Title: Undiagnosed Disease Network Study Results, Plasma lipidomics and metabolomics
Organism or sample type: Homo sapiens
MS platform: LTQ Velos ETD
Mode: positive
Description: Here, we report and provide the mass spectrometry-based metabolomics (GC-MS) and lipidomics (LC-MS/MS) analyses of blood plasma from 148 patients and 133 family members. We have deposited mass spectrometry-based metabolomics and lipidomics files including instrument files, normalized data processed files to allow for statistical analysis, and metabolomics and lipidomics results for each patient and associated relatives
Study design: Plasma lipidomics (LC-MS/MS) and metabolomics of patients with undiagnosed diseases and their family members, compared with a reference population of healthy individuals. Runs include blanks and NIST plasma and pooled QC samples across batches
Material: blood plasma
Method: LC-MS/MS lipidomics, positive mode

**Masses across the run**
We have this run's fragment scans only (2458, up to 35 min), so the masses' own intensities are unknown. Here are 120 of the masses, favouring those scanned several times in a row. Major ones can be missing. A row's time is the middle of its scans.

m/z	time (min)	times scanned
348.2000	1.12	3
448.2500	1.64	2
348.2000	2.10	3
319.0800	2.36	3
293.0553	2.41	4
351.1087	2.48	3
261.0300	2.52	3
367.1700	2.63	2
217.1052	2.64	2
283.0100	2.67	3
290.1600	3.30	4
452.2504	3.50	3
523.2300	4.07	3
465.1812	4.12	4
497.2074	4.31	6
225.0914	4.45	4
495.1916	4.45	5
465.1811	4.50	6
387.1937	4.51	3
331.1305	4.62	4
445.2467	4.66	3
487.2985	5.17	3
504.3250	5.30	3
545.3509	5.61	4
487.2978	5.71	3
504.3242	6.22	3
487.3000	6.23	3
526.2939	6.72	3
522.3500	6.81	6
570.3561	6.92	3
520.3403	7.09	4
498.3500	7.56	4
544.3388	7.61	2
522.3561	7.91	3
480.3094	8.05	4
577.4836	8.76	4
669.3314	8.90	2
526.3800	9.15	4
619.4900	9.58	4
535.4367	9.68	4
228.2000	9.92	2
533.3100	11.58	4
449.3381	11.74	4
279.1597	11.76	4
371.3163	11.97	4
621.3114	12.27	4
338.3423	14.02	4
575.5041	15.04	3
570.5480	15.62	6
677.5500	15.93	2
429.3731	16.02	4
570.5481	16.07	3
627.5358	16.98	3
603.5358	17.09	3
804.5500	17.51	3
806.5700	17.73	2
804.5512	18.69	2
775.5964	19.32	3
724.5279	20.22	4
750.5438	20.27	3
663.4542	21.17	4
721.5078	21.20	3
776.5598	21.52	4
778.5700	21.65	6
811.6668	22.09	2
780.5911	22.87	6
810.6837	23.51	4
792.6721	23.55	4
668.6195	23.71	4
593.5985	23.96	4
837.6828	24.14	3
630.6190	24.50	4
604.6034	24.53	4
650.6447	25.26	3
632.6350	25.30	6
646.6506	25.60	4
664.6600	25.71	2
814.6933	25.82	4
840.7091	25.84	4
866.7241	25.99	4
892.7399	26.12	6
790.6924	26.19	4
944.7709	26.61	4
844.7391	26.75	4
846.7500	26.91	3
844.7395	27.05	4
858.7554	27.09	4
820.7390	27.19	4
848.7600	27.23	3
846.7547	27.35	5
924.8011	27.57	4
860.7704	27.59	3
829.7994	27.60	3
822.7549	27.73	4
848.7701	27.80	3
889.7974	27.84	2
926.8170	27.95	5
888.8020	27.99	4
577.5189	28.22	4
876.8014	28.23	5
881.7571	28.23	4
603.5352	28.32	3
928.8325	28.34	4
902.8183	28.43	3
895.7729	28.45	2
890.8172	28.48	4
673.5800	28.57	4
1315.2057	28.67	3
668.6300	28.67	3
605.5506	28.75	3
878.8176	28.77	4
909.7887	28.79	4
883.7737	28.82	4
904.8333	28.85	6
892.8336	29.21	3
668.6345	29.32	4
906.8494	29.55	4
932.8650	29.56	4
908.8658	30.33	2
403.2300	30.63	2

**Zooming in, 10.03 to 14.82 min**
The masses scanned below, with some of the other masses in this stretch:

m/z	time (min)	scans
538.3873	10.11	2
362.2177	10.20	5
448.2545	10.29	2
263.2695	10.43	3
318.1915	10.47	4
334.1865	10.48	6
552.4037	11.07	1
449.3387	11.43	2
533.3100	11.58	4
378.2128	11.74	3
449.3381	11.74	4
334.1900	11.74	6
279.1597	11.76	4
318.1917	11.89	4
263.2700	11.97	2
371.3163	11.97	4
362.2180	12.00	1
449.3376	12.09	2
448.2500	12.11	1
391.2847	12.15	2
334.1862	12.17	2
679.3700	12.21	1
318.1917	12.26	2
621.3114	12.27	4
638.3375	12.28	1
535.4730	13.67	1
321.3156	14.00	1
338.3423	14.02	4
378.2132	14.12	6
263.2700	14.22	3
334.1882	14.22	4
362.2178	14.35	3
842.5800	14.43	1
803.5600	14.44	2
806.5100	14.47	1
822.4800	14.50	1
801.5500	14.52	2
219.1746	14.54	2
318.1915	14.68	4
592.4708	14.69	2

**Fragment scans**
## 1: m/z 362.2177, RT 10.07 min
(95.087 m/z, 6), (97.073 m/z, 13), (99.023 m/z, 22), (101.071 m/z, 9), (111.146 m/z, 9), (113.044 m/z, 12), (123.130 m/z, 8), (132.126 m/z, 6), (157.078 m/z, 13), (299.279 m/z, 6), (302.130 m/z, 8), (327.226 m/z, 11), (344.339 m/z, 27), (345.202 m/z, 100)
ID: The ion is C17H32NO7+. A better scan would help confirm this.

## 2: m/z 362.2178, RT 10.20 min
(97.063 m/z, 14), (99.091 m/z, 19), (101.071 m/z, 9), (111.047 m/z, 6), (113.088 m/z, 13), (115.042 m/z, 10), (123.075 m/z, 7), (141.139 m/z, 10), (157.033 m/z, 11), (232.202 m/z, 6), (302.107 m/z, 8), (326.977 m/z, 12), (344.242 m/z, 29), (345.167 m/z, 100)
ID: The ion is C17H32NO7+. A better scan would help confirm this.

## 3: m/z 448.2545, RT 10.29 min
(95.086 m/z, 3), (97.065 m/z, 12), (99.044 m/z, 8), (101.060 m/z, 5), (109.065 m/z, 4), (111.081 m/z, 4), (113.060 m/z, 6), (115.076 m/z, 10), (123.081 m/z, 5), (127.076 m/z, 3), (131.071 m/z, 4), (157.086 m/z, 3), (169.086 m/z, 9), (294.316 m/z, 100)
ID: Low-mass fragments fit 115.076 C6H11O2+, 113.060 C6H9O2+, 99.044 C5H7O2+, 97.065 C6H9O+. Ranked ion formulas (unconfirmed): C22H42NO4S2+ 0.12.

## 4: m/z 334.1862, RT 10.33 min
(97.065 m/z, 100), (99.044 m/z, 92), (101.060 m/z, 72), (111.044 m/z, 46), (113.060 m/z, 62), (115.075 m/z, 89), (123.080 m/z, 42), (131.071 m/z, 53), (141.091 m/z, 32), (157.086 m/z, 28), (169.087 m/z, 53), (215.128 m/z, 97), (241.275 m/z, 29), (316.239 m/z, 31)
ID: Tentative composition C15H28NO7+. The call may need more than this one scan.
Peaks: 215.128 = C11H19O4+; 169.087 = C9H13O3+; 157.086 = C8H13O3+; 141.091 = C8H13O2+; 131.071 = C6H11O3+; 123.080 = C8H11O+; 115.075 = C6H11O2+; 113.060 = C6H9O2+; 111.044 = C6H7O2+; 101.060 = C5H9O2+; 99.044 = C5H7O2+; 97.065 = C6H9O+

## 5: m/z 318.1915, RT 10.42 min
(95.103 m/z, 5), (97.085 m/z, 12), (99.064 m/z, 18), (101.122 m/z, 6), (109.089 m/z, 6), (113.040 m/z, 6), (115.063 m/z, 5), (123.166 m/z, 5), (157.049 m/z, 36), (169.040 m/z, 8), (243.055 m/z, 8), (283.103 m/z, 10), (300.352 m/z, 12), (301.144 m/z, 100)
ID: The ion is C15H28NO6+. A better scan would help confirm this. Much of the strong signal is not assigned to this ion.

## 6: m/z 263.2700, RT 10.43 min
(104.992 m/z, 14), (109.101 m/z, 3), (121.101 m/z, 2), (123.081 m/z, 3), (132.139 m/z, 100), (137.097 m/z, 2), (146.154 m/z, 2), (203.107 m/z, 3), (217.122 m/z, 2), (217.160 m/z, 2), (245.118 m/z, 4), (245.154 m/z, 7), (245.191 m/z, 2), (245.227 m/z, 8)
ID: Tentative composition C14H35N2O2+.
Peaks: 132.139 = C7H18NO+

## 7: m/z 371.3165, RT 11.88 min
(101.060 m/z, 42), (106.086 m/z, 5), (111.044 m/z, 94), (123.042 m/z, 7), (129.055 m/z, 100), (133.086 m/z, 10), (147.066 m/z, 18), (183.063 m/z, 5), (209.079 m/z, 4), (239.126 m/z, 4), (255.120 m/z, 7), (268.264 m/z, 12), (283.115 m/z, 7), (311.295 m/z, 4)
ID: [M+H]+ of C22H42O4; best candidate, uncertain: Di(2-ethylhexyl) adipate, CCCCC(CC)COC(=O)CCCCC(=O)OCC(CC)CCCC.
Peaks: 311.295 = C20H39O2+; 147.066 = C6H11O4+; 129.055 = C6H9O3+; 111.044 = C6H7O2+; 101.060 = C5H9O2+
Candidates for C22H42O4 [M+H]+, with the chance of each: Di(2-ethylhexyl) adipate, CCCCC(CC)COC(=O)CCCCC(=O)OCC(CC)CCCC 67%; Dioctyl adipate, CCCCCCCCOC(=O)CCCCC(=O)OCCCCCCCC 11%; not listed 22%

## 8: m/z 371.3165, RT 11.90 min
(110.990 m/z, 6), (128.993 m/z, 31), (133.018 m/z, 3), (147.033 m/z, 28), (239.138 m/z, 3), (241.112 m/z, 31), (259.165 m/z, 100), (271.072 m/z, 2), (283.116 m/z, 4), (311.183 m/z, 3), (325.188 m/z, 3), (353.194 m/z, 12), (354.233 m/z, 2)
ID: The ion is C22H43O4+. A better scan would help confirm this. Much of the strong signal is not assigned to this ion.

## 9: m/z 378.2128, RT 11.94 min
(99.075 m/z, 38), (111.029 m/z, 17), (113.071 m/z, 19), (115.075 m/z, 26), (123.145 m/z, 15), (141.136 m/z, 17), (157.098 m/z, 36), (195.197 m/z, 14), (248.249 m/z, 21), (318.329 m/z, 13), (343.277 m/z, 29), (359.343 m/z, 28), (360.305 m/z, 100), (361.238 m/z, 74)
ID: Low-mass fragments fit 157.098 C7H13N2O2+, 113.071 C5H9N2O+.

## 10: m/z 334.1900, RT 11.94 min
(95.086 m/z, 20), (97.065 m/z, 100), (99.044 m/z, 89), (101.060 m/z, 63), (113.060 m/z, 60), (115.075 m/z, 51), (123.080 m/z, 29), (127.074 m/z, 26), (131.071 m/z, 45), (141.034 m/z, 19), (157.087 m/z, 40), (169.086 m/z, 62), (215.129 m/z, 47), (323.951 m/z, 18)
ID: Low-mass fragments fit 157.087 C8H13O3+, 131.071 C6H11O3+, 123.080 C8H11O+, 115.075 C6H11O2+, 113.060 C6H9O2+, 101.060 C5H9O2+, 97.065 C6H9O+, 95.086 C7H11+.

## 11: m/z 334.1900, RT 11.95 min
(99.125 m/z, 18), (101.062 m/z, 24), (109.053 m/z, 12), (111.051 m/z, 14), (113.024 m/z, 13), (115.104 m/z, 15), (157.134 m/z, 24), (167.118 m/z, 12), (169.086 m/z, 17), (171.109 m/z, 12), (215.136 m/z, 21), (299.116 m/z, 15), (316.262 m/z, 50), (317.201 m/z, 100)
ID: Low-mass fragments fit 157.134 C8H17N2O+, 113.024 C5H5O3+.

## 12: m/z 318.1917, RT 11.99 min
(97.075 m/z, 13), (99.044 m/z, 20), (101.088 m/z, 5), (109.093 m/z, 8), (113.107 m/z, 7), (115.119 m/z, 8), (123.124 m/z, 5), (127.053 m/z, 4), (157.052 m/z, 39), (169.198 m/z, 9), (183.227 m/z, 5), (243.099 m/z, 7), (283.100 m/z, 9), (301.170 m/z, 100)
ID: Tentative composition C15H28NO6+. A better scan would help confirm this.

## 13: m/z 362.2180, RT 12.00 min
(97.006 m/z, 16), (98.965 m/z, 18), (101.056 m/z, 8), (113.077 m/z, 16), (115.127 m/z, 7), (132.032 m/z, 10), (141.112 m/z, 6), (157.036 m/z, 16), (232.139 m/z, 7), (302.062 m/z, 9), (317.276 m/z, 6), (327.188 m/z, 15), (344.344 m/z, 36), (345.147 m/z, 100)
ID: The ion is C17H32NO7+. A better scan would help confirm this.

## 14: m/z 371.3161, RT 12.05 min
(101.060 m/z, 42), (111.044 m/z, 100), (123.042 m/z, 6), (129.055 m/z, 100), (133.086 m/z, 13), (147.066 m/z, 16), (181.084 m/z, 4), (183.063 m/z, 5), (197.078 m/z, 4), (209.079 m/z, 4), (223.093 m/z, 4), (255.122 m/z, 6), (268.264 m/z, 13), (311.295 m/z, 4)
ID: [M+H]+ of C22H42O4; best candidate, uncertain: Di(2-ethylhexyl) adipate, CCCCC(CC)COC(=O)CCCCC(=O)OCC(CC)CCCC. Likely class: Fatty Acyls.
Peaks: 311.295 = C20H39O2+; 147.066 = C6H11O4+; 129.055 = C6H9O3+; 111.044 = C6H7O2+; 101.060 = C5H9O2+
Candidates for C22H42O4 [M+H]+, with the chance of each: Di(2-ethylhexyl) adipate, CCCCC(CC)COC(=O)CCCCC(=O)OCC(CC)CCCC 67%; Dioctyl adipate, CCCCCCCCOC(=O)CCCCC(=O)OCCCCCCCC 11%; not listed 22%

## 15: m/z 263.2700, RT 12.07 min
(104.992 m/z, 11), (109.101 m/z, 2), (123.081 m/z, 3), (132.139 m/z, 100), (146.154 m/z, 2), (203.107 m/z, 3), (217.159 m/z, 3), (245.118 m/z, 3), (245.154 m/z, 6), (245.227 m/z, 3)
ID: Tentative composition C14H35N2O2+.
Peaks: 132.139 = C7H18NO+

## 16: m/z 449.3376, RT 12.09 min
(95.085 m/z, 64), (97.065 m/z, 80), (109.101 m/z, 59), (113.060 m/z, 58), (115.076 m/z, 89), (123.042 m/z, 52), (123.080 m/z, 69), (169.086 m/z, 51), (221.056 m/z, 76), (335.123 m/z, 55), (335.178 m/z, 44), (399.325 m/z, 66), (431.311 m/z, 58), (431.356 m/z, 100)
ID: Tentative composition C26H45N2O4+. A better scan would help confirm this.

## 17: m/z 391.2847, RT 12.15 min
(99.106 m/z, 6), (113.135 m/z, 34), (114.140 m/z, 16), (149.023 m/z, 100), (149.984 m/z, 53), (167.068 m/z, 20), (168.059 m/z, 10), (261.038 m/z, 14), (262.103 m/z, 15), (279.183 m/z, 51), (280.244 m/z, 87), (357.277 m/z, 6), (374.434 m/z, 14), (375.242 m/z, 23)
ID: Tentative composition C24H39O4+. Much of the strong signal is not assigned to this ion.

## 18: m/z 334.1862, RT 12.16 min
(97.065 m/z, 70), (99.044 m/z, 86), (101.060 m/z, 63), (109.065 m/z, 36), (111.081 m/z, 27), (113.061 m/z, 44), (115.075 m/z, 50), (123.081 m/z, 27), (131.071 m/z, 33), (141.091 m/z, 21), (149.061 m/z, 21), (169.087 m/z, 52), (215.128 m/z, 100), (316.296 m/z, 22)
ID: Tentative composition C15H28NO7+. The call may need more than this one scan.
Peaks: 215.128 = C11H19O4+; 169.087 = C9H13O3+; 149.061 = C9H9O2+; 141.091 = C8H13O2+; 131.071 = C6H11O3+; 123.081 = C8H11O+; 115.075 = C6H11O2+; 113.061 = C6H9O2+; 111.081 = C7H11O+; 109.065 = C7H9O+; 101.060 = C5H9O2+; 99.044 = C5H7O2+; 97.065 = C6H9O+

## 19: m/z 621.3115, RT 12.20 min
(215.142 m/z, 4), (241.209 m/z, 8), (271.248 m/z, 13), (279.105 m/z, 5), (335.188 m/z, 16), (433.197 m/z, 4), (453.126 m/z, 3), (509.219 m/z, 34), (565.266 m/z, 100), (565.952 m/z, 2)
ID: The ion is C33H51O7P2+. A better scan would help confirm this.

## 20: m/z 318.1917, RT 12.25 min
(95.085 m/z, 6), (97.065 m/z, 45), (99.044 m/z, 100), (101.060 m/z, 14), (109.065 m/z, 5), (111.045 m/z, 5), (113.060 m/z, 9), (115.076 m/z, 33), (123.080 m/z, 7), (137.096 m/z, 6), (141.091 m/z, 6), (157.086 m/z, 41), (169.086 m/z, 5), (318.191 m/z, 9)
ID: C15H28NO6+; most likely C15H24O6 as [M+NH4]+. No structure assigned.
Peaks: 318.191 = precursor; 169.086 = C9H13O3+; 157.086 = C8H13O3+; 141.091 = C8H13O2+; 137.096 = C9H13O+; 123.080 = C8H11O+; 115.076 = C6H11O2+; 113.060 = C6H9O2+; 111.045 = C6H7O2+; 109.065 = C7H9O+; 101.060 = C5H9O2+; 99.044 = C5H7O2+; 97.065 = C6H9O+; 95.085 = C7H11+
Candidates for C15H24O6 [M+NH4]+, with the chance of each: CC=COC1C(C2COC(C)(C)O2)OC2OC(C)(C)OC21 11%; not listed 89%

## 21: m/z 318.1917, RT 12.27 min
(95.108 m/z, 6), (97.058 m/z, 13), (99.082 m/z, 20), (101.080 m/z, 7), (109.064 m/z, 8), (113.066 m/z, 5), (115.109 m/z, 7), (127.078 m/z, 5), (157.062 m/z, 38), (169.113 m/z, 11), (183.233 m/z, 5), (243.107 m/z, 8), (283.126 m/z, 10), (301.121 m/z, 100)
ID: The ion is C15H28NO6+. A better scan would help confirm this. Much of the strong signal is not assigned to this ion.

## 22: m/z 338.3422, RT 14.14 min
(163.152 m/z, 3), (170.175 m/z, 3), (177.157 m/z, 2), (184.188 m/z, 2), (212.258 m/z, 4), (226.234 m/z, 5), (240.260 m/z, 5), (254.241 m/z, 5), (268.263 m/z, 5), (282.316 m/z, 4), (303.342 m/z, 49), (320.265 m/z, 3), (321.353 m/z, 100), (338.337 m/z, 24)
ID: Tentative composition C22H44NO+. A better scan would help confirm this. Much of the strong signal is not assigned to this ion.

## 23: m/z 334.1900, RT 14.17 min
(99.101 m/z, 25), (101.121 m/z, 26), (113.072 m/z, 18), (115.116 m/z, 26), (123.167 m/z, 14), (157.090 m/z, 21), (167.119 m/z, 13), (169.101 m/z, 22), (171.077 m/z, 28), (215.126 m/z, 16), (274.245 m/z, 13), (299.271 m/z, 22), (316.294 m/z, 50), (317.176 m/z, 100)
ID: Low-mass fragments fit 171.077 C7H11N2O3+, 167.119 C9H15N2O+.

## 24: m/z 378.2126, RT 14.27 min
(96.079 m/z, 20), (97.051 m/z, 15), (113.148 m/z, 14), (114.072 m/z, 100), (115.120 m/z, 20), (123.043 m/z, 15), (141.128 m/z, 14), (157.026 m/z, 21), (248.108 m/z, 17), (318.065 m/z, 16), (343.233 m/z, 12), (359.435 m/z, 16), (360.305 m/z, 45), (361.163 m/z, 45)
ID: Low-mass fragments fit 141.128 C9H17O+, 97.051 C3H5N4+.

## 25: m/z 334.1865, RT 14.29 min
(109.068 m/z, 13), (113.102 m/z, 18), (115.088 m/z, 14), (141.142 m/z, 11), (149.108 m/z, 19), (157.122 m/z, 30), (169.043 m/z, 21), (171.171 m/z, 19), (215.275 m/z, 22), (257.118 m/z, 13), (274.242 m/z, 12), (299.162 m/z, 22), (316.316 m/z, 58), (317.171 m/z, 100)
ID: Low-mass fragments fit 149.108 C9H13N2+.

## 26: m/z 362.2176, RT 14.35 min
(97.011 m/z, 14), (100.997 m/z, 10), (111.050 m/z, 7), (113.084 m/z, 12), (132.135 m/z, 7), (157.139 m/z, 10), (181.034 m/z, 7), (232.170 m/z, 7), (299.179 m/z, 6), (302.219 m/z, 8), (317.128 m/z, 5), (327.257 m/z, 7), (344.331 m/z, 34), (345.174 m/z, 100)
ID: The ion is C17H32NO7+. A better scan would help confirm this.

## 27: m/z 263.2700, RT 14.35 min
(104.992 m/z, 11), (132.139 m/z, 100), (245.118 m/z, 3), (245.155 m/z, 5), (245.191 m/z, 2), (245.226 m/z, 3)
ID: Tentative composition C14H35N2O2+.
Peaks: 132.139 = C7H18NO+

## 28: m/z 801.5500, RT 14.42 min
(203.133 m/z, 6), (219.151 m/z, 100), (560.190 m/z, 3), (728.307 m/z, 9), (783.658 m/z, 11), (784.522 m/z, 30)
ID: Tentative composition C48H73N4O6+. A better scan would help confirm this.

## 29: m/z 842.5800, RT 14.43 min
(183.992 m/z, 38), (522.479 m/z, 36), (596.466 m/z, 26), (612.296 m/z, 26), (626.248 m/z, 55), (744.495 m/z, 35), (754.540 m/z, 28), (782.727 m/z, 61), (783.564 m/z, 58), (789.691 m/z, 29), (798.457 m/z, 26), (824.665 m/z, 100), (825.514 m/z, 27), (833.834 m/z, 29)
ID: Tentative composition C50H76N5O6+. This ion alone may not settle the call.

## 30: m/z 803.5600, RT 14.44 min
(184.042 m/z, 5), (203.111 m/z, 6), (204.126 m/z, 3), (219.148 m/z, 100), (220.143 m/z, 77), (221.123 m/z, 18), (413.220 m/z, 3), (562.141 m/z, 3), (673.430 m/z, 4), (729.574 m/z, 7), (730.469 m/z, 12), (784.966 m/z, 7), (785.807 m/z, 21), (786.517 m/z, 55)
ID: Tentative composition C48H73N4O6+. The selected precursor is its M+2 isotope peak.

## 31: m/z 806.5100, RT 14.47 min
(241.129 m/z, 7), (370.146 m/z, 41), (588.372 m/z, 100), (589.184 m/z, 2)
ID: C48H69N3NaO6+; most likely C48H69N3O6 as [M+Na]+. No structure assigned. A better scan would help confirm this.
Peaks: 588.372 = C37H50NO5+; 370.146 = C24H20NO3+

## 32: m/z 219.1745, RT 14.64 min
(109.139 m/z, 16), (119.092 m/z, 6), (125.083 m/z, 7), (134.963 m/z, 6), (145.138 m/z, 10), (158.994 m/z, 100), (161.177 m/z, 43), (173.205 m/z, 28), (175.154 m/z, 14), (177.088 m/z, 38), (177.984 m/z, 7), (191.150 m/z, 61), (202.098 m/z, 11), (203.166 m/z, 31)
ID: Tentative composition C15H23O+. A better scan would help confirm this. Much of the strong signal is not assigned to this ion.

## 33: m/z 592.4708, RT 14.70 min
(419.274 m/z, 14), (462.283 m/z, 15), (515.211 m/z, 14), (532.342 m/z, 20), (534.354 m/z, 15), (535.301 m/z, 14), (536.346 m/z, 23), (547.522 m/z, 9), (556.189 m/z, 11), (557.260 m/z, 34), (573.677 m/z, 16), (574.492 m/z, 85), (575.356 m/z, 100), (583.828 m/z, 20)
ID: The ion is C32H67NO6P+. A better scan would help confirm this.

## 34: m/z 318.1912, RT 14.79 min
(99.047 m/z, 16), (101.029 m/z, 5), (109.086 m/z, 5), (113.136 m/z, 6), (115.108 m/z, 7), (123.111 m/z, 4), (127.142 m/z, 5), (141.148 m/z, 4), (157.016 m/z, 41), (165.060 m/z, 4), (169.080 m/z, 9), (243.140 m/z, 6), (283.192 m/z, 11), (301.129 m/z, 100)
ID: The ion is C15H28NO6+. A better scan would help confirm this. Much of the strong signal is not assigned to this ion.

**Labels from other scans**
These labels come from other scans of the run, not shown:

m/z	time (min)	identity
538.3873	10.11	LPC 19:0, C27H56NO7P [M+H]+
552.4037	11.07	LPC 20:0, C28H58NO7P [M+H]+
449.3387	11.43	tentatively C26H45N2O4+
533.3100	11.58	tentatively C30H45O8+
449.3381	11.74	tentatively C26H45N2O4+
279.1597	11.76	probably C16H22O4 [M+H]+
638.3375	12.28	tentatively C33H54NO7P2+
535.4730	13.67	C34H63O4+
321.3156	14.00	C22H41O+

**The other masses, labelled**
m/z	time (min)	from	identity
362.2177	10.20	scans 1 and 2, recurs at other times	probably C17H32NO7+ (perhaps background, or a peak's tail)
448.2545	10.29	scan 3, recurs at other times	unknown (perhaps background, or a peak's tail)
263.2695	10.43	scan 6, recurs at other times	tentatively C14H35N2O2+ (perhaps background, or a peak's tail)
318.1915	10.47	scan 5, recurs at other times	probably C15H28NO6+ (the spectrum may be mixed) (perhaps background, or a peak's tail)
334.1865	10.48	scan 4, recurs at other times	tentatively C15H28NO7+ (perhaps background, or a peak's tail)
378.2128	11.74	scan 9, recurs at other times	unknown (perhaps background, or a peak's tail)
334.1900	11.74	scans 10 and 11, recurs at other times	unknown (perhaps background, or a peak's tail)
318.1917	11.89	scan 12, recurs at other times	tentatively C15H28NO6+ (perhaps background, or a peak's tail)
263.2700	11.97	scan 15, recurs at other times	tentatively C14H35N2O2+ (perhaps background, or a peak's tail)
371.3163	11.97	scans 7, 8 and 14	tentatively Di(2-ethylhexyl) adipate, C22H42O4 [M+H]+, usually a lab contaminant
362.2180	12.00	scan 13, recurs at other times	probably C17H32NO7+ (perhaps background, or a peak's tail)
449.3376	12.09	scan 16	tentatively C26H45N2O4+
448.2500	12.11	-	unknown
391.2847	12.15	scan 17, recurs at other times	tentatively C24H39O4+ (the spectrum may be mixed) (perhaps background, or a peak's tail)
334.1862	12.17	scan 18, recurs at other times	tentatively C15H28NO7+ (perhaps background, or a peak's tail)
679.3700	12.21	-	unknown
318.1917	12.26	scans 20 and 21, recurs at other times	probably C15H24O6 [M+NH4]+ (perhaps background, or a peak's tail)
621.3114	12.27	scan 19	probably C33H51O7P2+
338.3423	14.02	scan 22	tentatively C22H44NO+ (the spectrum may be mixed)
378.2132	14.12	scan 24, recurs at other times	unknown (perhaps background, or a peak's tail)
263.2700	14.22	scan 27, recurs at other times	tentatively C14H35N2O2+ (perhaps background, or a peak's tail)
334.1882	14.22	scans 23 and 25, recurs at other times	unknown (perhaps background, or a peak's tail)
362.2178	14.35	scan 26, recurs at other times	probably C17H32NO7+ (perhaps background, or a peak's tail)
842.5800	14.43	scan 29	tentatively C50H76N5O6+
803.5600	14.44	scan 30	perhaps an isotope peak of C48H73N4O6+
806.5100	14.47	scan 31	probably C48H69N3O6 [M+Na]+
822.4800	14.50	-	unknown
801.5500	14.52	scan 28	tentatively C48H73N4O6+
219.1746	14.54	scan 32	tentatively C15H23O+ (the spectrum may be mixed)
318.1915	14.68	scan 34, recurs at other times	probably C15H28NO6+ (the spectrum may be mixed) (perhaps background, or a peak's tail)
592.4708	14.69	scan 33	probably C32H67NO6P+